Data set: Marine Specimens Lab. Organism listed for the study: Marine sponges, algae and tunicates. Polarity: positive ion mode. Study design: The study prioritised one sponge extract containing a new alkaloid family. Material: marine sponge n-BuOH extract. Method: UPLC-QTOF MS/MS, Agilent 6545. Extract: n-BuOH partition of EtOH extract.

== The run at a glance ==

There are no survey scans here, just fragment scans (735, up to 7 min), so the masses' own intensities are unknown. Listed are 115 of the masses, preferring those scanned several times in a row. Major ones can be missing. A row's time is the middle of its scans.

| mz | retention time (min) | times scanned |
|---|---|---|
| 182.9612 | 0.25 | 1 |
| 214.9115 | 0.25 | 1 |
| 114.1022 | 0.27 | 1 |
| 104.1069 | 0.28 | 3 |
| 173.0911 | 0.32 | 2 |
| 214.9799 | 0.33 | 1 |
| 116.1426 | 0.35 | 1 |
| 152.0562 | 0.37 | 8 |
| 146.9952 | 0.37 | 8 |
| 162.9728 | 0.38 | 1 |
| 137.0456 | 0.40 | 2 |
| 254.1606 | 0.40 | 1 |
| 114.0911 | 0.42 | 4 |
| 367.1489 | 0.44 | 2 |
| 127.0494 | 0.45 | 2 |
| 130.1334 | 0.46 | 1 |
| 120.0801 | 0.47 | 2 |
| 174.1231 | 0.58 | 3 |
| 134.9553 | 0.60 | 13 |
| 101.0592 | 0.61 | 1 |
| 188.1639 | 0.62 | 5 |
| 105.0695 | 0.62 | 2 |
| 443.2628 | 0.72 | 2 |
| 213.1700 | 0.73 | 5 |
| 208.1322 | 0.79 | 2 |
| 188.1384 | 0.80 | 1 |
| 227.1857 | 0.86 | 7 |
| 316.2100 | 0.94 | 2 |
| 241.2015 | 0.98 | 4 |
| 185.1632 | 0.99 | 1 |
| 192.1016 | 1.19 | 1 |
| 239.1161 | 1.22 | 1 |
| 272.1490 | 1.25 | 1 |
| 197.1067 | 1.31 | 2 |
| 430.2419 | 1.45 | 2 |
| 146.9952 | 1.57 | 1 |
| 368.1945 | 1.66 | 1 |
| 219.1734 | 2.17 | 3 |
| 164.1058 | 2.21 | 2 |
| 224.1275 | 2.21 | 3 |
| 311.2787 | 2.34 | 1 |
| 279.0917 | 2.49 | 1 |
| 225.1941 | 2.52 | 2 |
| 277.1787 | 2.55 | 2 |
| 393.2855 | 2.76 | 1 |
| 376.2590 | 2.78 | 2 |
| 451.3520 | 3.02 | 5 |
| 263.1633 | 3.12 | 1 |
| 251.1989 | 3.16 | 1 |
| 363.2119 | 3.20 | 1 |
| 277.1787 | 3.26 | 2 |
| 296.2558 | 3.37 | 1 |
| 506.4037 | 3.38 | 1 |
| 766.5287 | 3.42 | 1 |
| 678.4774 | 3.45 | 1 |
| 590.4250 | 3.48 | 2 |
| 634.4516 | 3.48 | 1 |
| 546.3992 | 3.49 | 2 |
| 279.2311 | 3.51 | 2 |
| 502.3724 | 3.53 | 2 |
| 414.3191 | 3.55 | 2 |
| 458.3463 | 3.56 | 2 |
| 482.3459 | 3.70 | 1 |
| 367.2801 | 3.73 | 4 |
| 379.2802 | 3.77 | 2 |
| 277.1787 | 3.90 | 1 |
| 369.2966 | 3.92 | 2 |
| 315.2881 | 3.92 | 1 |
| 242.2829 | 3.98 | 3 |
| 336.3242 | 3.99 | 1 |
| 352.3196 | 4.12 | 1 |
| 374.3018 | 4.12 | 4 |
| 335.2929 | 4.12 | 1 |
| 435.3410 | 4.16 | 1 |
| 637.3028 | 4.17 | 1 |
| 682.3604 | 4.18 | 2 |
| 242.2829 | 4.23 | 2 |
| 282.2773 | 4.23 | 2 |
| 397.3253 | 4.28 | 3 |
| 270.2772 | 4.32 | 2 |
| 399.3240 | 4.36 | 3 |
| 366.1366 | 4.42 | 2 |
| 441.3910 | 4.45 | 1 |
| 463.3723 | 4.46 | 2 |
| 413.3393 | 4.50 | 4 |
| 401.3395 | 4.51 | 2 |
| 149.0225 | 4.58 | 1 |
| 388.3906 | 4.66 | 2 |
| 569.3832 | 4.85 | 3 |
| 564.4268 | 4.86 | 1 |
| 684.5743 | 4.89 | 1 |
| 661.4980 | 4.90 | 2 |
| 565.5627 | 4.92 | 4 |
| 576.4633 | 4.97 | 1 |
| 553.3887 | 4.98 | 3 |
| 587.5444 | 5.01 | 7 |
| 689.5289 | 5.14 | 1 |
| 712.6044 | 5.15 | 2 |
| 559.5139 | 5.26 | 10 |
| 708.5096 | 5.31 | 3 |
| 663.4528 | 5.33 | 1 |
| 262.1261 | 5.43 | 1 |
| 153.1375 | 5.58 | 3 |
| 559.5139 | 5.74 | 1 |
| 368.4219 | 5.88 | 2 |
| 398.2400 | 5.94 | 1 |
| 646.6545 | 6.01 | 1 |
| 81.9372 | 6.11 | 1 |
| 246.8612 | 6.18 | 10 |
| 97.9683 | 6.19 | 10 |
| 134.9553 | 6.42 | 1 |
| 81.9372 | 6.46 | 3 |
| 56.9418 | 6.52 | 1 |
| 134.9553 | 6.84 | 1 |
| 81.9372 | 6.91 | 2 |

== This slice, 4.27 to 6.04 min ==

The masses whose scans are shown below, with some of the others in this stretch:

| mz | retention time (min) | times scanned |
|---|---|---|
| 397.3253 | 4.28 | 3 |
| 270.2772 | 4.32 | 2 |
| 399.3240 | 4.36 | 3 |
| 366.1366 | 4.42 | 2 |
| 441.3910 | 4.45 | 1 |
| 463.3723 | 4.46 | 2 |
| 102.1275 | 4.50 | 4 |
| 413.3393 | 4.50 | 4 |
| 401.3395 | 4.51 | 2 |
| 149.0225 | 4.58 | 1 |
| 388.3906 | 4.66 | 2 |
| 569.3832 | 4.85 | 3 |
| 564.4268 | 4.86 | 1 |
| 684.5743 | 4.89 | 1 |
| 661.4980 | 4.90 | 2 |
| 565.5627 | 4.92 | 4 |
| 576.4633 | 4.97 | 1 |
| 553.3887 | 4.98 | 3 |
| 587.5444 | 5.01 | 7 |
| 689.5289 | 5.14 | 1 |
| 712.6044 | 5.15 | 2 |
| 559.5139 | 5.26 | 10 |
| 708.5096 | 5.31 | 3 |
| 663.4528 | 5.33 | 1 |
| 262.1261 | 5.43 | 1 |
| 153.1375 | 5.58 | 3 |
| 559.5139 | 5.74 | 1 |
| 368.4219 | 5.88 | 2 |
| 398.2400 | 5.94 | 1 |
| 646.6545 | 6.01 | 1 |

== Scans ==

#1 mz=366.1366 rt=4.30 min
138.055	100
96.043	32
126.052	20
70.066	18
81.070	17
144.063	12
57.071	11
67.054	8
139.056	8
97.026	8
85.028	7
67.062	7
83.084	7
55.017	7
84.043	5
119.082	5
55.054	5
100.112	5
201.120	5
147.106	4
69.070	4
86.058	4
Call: C14H24NO10+; most likely C14H23NO10 as [M+H]+. No structure assigned. (p = 0.84). Class: Organooxygen compounds.
Peaks: 138.055 C7H8NO2+; 100.112 C6H14N+; 96.043 C5H6NO+; 85.028 C4H5O2+; 84.043 C4H6NO+; 83.084 C6H11+; 81.070 C6H9+; 70.066 C4H8N+; 69.070 C5H9+; 67.054 C5H7+; 57.071 C4H9+; 55.054 C4H7+; 55.017 C3H3O+

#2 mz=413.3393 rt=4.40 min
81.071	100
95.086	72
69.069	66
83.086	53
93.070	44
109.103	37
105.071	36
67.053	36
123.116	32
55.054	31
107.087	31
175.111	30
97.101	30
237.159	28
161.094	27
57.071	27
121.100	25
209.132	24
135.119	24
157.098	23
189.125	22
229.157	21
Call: Tentative composition C28H45O2+. (p = 0.60).
Peaks: 229.157 C16H21O+; 209.132 C16H17+; 175.111 C12H15O+; 123.116 C9H15+; 121.100 C9H13+; 109.103 C8H13+; 105.071 C8H9+; 97.101 C7H13+; 95.086 C7H11+; 93.070 C7H9+; 83.086 C6H11+; 81.071 C6H9+; 69.069 C5H9+; 67.053 C5H7+; 57.071 C4H9+; 55.054 C4H7+
Chance of each structure: zymosterol intermediate 1b, CC(C)=CCCC(C)C1CCC2C3=C(CCC21C)C1(C)CCC(O)C(C=O)C1CC3 as [M+H]+, p=14%; Cerevisterol, CC(C)C(C)C=CC(C)C1CCC2C3=CC(O)C4(O)CC(O)CCC4(C)C3CCC21C as [M+H-H2O]+, p=9%; none of these, p=77%

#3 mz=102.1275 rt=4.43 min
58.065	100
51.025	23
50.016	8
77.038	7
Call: [M+H]+ of C6H15N, probably Triethylamine, CCN(CC)CC. (p = 0.76). Class: Organonitrogen compounds.
Peaks: 58.065 C3H8N+
Chance of each structure for C6H15N [M+H]+: Triethylamine, CCN(CC)CC, p=76%; none of these, p=24%

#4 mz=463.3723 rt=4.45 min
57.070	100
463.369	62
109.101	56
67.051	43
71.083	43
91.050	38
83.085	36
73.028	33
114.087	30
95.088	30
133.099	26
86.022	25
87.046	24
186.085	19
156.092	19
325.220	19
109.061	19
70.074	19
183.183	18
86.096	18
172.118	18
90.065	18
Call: Small ions: 86.096 C5H12N+, 83.085 C6H11+, 73.028 C3H5O2+, 57.070 C4H9+.

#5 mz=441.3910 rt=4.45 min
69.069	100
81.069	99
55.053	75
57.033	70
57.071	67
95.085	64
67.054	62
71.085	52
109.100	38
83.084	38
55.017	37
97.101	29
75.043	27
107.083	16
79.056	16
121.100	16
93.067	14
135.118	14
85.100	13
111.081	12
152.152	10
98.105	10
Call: Likely the lipid MG 24:1 (C27H52O4, [M+H]+). (p = 0.75).
Peaks: 121.100 C9H13+; 111.081 C7H11O+; 109.100 C8H13+; 97.101 C7H13+; 95.085 C7H11+; 85.100 C6H13+; 83.084 C6H11+; 81.069 C6H9+; 79.056 C6H7+; 75.043 C3H7O2+; 71.085 C5H11+; 69.069 C5H9+; 67.054 C5H7+; 57.071 C4H9+; 57.033 C3H5O+; 55.053 C4H7+; 55.017 C3H3O+

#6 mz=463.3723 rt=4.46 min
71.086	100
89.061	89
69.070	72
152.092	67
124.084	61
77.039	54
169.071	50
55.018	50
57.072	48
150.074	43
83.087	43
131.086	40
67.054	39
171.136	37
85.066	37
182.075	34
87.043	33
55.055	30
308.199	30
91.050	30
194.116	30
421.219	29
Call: Elutes with scan 5, and the two masses fit one molecule, C27H52O4, as [M+H]+ there and [M+Na]+ here. So this ion is probably C27H52NaO4+.

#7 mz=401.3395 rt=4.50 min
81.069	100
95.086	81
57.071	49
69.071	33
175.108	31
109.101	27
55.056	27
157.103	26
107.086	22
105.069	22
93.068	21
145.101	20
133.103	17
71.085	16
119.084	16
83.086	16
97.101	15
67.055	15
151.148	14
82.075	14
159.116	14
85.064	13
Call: C27H45O2+; most likely C27H44O2 as [M+H]+. No structure assigned. (p = 1.00). Class: Steroids and steroid derivatives.
Peaks: 159.116 C12H15+; 151.148 C11H19+; 145.101 C11H13+; 119.084 C9H11+; 109.101 C8H13+; 107.086 C8H11+; 105.069 C8H9+; 97.101 C7H13+; 95.086 C7H11+; 93.068 C7H9+; 85.064 C5H9O+; 83.086 C6H11+; 81.069 C6H9+; 71.085 C5H11+; 69.071 C5H9+; 67.055 C5H7+; 57.071 C4H9+

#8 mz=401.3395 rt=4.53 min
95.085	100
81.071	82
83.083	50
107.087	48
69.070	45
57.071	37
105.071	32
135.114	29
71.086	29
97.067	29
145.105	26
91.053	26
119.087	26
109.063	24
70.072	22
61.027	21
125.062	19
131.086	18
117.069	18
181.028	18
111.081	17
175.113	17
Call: The ion is C27H45O2+.

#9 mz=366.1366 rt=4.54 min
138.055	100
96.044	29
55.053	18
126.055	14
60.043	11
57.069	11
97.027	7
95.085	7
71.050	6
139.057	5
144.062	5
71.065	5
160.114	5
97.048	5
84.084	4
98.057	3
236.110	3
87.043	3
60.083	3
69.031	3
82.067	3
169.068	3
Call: C14H24NO10+; most likely C14H23NO10 as [M+H]+. No structure assigned. (p = 0.92). Class: Organooxygen compounds.
Peaks: 138.055 C7H8NO2+; 126.055 C6H8NO2+; 97.027 C5H5O2+; 96.044 C5H6NO+; 95.085 C7H11+; 71.050 C4H7O+; 60.043 C2H6NO+; 57.069 C4H9+; 55.053 C4H7+
Chance of each structure for C14H25NO11 [M+H-H2O]+: Glycan Lacto-N-biose, CC(=O)NC1C(O)OC(CO)C(O)C1OC1OC(CO)C(O)C(O)C1O, p=10%; Gal.beta.1-4GlcNAc, CC(=O)NC1C(O)OC(CO)C(OC2OC(CO)C(O)C(O)C2O)C1O, p=5%; beta-GlcpNAc-(1->6)-Galp, CC(=O)NC1C(OCC2OC(O)C(O)C(O)C2O)OC(CO)C(O)C1O, p=4%; none of these, p=81%

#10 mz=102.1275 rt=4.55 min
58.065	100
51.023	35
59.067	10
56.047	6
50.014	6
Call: [M+H]+ of C6H15N, probably Triethylamine, CCN(CC)CC. (p = 0.76). Class: Organonitrogen compounds.
Peaks: 58.065 C3H8N+
Chance of each structure for C6H15N [M+H]+: Triethylamine, CCN(CC)CC, p=76%; none of these, p=24%

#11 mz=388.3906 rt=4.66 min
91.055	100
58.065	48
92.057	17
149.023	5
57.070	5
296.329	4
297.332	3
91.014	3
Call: N-Benzyldimethylstearyl ammonium, CCCCCCCCCCCCCCCCCC[N+](C)(C)Cc1ccccc1 or a close isomer (C27H50N, [M]+). (p = 0.92). Class: Benzene and substituted derivatives.
Peaks: 91.055 C7H7+; 58.065 C3H8N+; 57.070 C4H9+

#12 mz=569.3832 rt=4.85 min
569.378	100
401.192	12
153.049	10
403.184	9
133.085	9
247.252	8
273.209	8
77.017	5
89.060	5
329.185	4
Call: The ion is C30H58NaO6S+. Another ion of the same compound would help confirm this.

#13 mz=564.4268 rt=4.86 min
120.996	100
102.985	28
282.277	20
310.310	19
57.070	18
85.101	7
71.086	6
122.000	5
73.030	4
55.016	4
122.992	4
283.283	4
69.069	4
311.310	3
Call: C30H62NO6S+; most likely C30H58O6S as [M+NH4]+. No structure assigned. (p = 0.94).
Peaks: 310.310 C20H40NO+; 282.277 C18H36NO+; 120.996 C3H5O3S+; 102.985 C3H3O2S+; 85.101 C6H13+; 71.086 C5H11+; 57.070 C4H9+; 55.016 C3H3O+
Chance of each structure for C30H58O6S [M+NH4]+: Propanoic acid, 3,3'-sulfonylbis-, didodecyl ester, CCCCCCCCCCCCOC(=O)CCS(=O)(=O)CCC(=O)OCCCCCCCCCCCC, p=17%; CCCCCCCCCCC(C)OC(=O)CCS(=O)(=O)CCC(=O)OC(C)CCCCCCCCCC (in silico), p=3%; none of these, p=80%

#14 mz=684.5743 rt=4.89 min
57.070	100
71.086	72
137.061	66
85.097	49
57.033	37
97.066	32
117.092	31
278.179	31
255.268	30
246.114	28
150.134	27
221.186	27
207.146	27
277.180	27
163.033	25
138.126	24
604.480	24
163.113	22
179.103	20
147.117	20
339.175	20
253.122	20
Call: Small ions: 147.117 C11H15+, 97.066 C6H9O+, 71.086 C5H11+, 57.070 C4H9+, 57.033 C3H5O+.

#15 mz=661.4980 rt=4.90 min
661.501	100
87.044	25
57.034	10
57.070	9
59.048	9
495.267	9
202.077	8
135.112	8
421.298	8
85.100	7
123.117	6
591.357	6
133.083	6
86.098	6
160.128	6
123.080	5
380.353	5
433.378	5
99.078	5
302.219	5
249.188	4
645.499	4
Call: Small ions: 123.117 C9H15+, 87.044 C4H7O2+, 85.100 C6H13+, 59.048 C3H7O+, 57.070 C4H9+, 57.034 C3H5O+.

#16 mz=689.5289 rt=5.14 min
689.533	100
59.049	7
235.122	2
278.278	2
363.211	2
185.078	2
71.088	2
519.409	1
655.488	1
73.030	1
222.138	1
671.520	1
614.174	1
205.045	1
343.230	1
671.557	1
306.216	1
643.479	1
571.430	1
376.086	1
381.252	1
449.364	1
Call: Tentative formulas, best first: C37H73N2O9+, score 0.11. Mass differences fit H2O to 671.520. Small ions: 73.030 C3H5O2+, 59.049 C3H7O+.

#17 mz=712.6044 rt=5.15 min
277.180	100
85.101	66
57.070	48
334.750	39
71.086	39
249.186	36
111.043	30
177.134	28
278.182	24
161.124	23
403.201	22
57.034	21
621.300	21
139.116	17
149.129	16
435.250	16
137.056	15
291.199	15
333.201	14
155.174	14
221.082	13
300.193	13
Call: Small ions: 85.101 C6H13+, 71.086 C5H11+, 57.070 C4H9+, 57.034 C3H5O+.

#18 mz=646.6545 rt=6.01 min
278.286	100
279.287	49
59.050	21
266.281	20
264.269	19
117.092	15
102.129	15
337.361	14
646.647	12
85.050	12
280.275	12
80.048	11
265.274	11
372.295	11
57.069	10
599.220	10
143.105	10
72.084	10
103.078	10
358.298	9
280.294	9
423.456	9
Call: Small ions: 102.129 C6H16N+, 59.050 C3H7O+, 57.069 C4H9+.

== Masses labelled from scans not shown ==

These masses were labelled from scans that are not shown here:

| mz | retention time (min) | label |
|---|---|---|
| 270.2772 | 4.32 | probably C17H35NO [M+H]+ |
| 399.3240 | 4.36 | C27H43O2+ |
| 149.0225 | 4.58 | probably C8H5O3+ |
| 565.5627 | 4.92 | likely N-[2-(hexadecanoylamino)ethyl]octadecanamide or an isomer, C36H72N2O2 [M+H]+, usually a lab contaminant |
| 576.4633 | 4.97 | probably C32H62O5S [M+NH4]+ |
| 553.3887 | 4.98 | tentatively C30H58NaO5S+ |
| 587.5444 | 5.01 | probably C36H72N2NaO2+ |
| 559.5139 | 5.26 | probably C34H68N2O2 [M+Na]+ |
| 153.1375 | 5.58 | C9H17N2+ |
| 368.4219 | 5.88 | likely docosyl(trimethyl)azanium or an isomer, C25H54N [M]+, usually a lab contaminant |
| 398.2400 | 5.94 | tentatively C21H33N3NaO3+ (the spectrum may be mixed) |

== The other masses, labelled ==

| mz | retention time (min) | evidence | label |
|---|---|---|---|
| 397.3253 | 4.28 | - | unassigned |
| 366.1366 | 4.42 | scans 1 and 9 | probably C14H23NO10 [M+H]+ |
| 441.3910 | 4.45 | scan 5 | likely MG 24:1, C27H52O4 [M+H]+ |
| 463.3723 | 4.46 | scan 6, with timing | probably [M+Na]+ of the molecule that gives 441.3910 (likely MG 24:1) |
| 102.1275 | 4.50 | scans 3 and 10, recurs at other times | likely Triethylamine, C6H15N [M+H]+, usually a lab contaminant (perhaps background, or a peak's tail) |
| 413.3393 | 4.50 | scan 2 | tentatively C28H45O2+ |
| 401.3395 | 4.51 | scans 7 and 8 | probably C27H44O2 [M+H]+ |
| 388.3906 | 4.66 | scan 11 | N-Benzyldimethylstearyl ammonium or an isomer, C27H50N [M]+, usually a lab contaminant |
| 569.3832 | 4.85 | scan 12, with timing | probably [M+Na]+ of the molecule that gives 564.4268 (C30H58O6S) |
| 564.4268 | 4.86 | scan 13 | probably C30H58O6S [M+NH4]+ |
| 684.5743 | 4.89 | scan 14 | unassigned |
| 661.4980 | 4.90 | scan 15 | unassigned |
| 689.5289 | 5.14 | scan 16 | unassigned |
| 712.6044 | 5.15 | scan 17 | unassigned |
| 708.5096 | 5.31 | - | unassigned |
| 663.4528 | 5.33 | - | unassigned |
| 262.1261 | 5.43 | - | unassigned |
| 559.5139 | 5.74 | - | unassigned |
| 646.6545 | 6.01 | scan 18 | unassigned |

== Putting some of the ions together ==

- At 4.45 min, 2 masses probably come from one molecule, likely MG 24:1 (C27H52O4): 441.3910 [M+H]+ and 463.3723 [M+Na]+.
- At 4.86 min, 2 masses probably come from one molecule, C30H58O6S: 564.4268 [M+NH4]+ and 569.3832 [M+Na]+.